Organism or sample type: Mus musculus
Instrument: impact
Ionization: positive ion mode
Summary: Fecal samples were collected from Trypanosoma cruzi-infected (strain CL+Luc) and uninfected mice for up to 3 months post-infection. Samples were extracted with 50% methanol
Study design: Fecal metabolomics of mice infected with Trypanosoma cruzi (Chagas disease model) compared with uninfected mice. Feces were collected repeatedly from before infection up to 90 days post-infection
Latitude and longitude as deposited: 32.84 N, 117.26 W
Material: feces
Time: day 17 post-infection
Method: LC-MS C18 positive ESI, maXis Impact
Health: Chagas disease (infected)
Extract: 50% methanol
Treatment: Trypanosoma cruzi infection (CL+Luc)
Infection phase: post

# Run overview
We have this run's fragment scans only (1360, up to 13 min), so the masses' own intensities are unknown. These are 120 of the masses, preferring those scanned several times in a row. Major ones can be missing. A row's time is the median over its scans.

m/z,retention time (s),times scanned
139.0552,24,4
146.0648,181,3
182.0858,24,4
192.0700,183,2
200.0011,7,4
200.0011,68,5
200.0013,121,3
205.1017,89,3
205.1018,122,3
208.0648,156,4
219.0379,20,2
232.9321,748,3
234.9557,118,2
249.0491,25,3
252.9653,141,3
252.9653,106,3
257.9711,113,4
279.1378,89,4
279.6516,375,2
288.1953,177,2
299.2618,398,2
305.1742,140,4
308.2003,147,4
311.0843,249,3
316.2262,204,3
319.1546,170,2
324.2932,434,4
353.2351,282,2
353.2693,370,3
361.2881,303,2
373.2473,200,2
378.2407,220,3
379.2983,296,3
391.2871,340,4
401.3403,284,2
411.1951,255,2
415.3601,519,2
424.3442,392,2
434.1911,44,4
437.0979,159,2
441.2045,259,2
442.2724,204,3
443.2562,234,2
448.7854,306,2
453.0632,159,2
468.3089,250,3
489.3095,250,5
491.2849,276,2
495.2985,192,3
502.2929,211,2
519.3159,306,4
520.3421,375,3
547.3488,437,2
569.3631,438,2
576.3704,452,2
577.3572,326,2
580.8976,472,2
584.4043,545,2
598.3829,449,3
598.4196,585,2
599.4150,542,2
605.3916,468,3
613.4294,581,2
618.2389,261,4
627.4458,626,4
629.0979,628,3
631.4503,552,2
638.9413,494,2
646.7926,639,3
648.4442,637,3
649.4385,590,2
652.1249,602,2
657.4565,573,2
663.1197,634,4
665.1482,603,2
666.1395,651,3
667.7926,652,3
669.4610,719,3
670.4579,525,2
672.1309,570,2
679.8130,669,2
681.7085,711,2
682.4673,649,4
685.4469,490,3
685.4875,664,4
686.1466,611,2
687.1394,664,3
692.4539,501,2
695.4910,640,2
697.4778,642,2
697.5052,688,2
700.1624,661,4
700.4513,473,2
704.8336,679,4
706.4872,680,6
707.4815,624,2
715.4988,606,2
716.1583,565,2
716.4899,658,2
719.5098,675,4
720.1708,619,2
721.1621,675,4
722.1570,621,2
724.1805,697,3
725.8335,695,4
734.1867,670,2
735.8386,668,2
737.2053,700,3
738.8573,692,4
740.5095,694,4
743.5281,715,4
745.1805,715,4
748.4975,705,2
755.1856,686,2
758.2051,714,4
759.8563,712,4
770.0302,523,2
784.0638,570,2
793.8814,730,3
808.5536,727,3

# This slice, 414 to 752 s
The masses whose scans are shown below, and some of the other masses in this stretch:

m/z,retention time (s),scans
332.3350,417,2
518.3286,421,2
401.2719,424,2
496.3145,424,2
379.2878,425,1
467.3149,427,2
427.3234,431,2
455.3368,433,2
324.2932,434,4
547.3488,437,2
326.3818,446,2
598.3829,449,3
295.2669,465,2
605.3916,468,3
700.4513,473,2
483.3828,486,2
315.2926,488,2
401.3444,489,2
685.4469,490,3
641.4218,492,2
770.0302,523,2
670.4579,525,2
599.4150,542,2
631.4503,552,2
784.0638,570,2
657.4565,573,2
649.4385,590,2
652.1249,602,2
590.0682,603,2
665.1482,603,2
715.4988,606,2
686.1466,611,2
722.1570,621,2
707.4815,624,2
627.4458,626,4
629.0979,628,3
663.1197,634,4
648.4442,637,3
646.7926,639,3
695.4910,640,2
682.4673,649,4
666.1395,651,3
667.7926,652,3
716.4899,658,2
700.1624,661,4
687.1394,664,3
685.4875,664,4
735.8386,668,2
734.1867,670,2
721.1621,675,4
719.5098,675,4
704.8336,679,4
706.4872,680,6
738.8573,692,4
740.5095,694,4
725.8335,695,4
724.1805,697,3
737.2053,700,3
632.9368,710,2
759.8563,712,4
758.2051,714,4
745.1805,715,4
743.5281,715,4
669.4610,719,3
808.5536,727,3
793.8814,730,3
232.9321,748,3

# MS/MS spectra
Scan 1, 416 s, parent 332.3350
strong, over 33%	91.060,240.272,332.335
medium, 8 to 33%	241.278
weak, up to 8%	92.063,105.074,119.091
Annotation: Ion formula probably C23H42N+. This scan alone may not settle the call. Some main peaks are unassigned, so the spectrum may be mixed.

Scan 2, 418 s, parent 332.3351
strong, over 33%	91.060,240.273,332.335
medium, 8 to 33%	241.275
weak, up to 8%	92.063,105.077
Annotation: Ion formula probably C23H42N+. This scan alone may not settle the call. Some main peaks are unassigned, so the spectrum may be mixed.

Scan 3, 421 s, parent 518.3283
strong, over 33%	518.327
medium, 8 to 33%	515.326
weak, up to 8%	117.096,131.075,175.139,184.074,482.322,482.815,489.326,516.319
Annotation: Ion formula probably C26H49NO7P+.

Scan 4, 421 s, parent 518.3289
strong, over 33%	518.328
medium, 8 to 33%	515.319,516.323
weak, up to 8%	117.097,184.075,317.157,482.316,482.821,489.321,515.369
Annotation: Ion formula probably C26H49NO7P+.

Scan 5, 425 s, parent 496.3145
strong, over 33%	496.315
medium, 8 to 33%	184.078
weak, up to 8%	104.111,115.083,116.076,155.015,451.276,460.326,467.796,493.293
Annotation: Ion formula probably C26H43N2O7+. The selected precursor is its M+1 isotope peak. Estimated probability 0.54.

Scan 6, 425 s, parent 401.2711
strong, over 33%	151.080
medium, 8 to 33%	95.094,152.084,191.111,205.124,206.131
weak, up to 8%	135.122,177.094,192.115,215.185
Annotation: Ion formula probably C25H37O4+. Some main peaks are unassigned, so the spectrum may be mixed.

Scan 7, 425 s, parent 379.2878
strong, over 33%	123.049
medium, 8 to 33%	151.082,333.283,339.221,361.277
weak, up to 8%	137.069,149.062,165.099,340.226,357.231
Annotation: Ion formula probably C23H39O4+. This scan alone may not settle the call. Some main peaks are unassigned, so the spectrum may be mixed.

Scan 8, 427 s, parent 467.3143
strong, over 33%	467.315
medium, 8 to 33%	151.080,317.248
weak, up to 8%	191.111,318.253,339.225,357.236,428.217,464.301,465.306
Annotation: Ion formula probably C28H44NaO4+. This scan alone may not settle the call.

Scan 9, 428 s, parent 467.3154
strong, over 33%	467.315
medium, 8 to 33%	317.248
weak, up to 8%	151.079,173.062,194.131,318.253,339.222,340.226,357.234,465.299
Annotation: Ion formula probably C28H44NaO4+. This scan alone may not settle the call. Estimated probability 0.76.
Fragment ions: 173.062: C11H9O2+ | 467.315: C28H44NaO4+ precursor

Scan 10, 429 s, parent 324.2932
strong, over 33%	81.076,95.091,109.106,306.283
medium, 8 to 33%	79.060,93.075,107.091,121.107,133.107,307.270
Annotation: Composition C20H38NO2+; not identified further. This scan alone may not settle the call. Some main peaks are unassigned, so the spectrum may be mixed.

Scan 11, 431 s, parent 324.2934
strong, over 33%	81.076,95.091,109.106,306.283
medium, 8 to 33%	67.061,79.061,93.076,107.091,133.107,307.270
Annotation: Ion formula probably C20H38NO2+. This scan alone may not settle the call. Some main peaks are unassigned, so the spectrum may be mixed.

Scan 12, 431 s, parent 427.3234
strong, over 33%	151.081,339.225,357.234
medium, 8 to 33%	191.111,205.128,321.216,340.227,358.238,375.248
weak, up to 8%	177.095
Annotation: Ion formula probably C28H43O3+. Some main peaks are unassigned, so the spectrum may be mixed.

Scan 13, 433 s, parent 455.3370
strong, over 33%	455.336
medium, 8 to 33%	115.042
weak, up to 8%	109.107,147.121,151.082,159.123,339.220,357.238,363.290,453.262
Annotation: Composition C24H48NaO6+; not identified further. This scan alone may not settle the call.

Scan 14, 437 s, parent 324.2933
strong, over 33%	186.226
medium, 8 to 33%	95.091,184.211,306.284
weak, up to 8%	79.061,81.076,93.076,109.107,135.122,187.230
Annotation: Composition C20H38NO2+; not identified further. Some main peaks are unassigned, so the spectrum may be mixed.

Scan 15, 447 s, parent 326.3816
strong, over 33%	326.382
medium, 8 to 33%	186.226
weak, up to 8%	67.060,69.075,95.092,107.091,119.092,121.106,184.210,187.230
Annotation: Composition C22H48N+; not identified further. This scan alone may not settle the call.

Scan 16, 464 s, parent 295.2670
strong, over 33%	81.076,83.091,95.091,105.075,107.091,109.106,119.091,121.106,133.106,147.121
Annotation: Ion formula probably C19H35O2+. Some main peaks are unassigned, so the spectrum may be mixed.

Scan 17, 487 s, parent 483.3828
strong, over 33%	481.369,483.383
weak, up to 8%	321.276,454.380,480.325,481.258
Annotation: Ion formula probably C30H52NaO3+.

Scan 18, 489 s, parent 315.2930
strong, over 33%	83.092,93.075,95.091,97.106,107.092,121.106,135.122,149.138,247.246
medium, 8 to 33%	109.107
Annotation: Ion formula probably C19H39O3+. This ion alone may not settle the call. Some main peaks are unassigned, so the spectrum may be mixed.

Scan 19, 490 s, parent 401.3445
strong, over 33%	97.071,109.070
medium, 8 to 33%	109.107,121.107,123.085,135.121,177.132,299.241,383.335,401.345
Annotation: Ion C27H45O2+, likely [M+H]+ of C27H44O2; structure open. Some main peaks are unassigned, so the spectrum may be mixed.

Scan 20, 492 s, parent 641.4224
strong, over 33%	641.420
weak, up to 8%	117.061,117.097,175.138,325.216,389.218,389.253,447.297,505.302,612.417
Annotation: Not annotated.

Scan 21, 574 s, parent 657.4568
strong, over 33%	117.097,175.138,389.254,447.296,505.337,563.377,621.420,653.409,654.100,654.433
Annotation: Ion formula probably C34H66NaO10+. The call may need more than this one scan. Some main peaks are unassigned, so the spectrum may be mixed.

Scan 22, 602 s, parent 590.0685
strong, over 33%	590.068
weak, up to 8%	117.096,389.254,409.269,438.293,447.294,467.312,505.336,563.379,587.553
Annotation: Reads as inorganic or metal-containing ion. This scan alone may not settle the call. Estimated probability 0.77.

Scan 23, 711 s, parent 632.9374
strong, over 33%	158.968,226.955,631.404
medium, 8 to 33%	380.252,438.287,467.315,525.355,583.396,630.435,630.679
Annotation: Reads as inorganic or metal-containing ion. This scan alone may not settle the call. Estimated probability 0.78.

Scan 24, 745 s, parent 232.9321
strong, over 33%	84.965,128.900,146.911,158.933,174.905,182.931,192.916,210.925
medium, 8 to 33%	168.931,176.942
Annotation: Reads as inorganic or metal-containing ion. Estimated probability 0.80.

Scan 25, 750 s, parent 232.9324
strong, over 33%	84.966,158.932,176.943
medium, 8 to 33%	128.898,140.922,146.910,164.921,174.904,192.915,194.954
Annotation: Reads as inorganic or metal-containing ion. Estimated probability 0.80.

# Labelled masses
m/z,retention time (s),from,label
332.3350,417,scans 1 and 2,tentatively C23H42N+ (the spectrum may be mixed)
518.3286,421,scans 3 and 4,tentatively C26H49NO7P+
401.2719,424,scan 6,tentatively C25H37O4+ (the spectrum may be mixed)
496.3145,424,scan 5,perhaps an isotope peak of C26H43N2O7+
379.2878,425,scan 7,tentatively C23H39O4+ (the spectrum may be mixed)
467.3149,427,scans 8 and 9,tentatively C28H44NaO4+
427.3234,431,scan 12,tentatively C28H43O3+ (the spectrum may be mixed)
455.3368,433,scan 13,probably C24H48NaO6+
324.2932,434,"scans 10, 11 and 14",probably C20H38NO2+ (the spectrum may be mixed)
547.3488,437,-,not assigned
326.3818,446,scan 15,probably C22H48N+
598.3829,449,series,"likely an ethoxylated polymer, in a series 44.026 Da apart in neutral mass"
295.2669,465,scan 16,tentatively C19H35O2+ (the spectrum may be mixed)
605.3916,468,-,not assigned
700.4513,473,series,"likely an ethoxylated polymer, in a series 44.026 Da apart in neutral mass"
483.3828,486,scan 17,tentatively C30H52NaO3+
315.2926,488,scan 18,tentatively C19H39O3+ (the spectrum may be mixed)
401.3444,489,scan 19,probably C27H44O2 [M+H]+ (the spectrum may be mixed)
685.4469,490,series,"likely an ethoxylated polymer, in a series 44.026 Da apart in neutral mass"
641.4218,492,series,"likely an ethoxylated polymer, in a series 44.026 Da apart in neutral mass"
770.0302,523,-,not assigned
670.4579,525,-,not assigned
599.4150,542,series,"likely an ethoxylated polymer, in a series 44.026 Da apart in neutral mass"
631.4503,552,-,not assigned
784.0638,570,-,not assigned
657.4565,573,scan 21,"tentatively C34H66NaO10+ (the spectrum may be mixed), in a PEG-type series, so probably a contaminant"
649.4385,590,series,"likely an ethoxylated polymer, in a series 44.026 Da apart in neutral mass"
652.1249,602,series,"likely an ethoxylated polymer, in a series 44.026 Da apart in neutral mass"
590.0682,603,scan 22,probably an inorganic or metal-containing ion
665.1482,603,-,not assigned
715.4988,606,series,"likely an ethoxylated polymer, in a series 44.026 Da apart in neutral mass"
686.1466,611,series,"likely an ethoxylated polymer, in a series 44.026 Da apart in neutral mass"
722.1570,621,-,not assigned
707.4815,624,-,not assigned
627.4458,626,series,"likely an ethoxylated polymer, in a series 44.026 Da apart in neutral mass"
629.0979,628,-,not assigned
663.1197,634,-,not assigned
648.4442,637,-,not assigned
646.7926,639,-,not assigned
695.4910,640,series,"likely an ethoxylated polymer, in a series 44.026 Da apart in neutral mass"
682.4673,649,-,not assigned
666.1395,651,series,"likely an ethoxylated polymer, in a series 44.026 Da apart in neutral mass"
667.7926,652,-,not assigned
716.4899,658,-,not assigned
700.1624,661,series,"likely an ethoxylated polymer, in a series 44.026 Da apart in neutral mass"
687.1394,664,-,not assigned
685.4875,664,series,"likely an ethoxylated polymer, in a series 44.026 Da apart in neutral mass"
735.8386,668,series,"likely an ethoxylated polymer, in a series 44.026 Da apart in neutral mass"
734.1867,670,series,"likely an ethoxylated polymer, in a series 44.026 Da apart in neutral mass"
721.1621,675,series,"likely an ethoxylated polymer, in a series 44.026 Da apart in neutral mass"
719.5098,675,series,"likely an ethoxylated polymer, in a series 44.026 Da apart in neutral mass"
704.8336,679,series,"likely an ethoxylated polymer, in a series 44.026 Da apart in neutral mass"
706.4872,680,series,"likely an ethoxylated polymer, in a series 44.026 Da apart in neutral mass"
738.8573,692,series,"likely an ethoxylated polymer, in a series 44.026 Da apart in neutral mass"
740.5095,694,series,"likely an ethoxylated polymer, in a series 44.026 Da apart in neutral mass"
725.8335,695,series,"likely an ethoxylated polymer, in a series 44.026 Da apart in neutral mass"
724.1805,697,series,"likely an ethoxylated polymer, in a series 44.026 Da apart in neutral mass"
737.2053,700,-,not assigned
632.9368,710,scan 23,probably an inorganic or metal-containing ion
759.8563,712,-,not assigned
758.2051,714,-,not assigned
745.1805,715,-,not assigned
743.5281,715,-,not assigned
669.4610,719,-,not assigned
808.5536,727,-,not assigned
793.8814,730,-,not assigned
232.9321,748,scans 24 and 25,probably an inorganic or metal-containing ion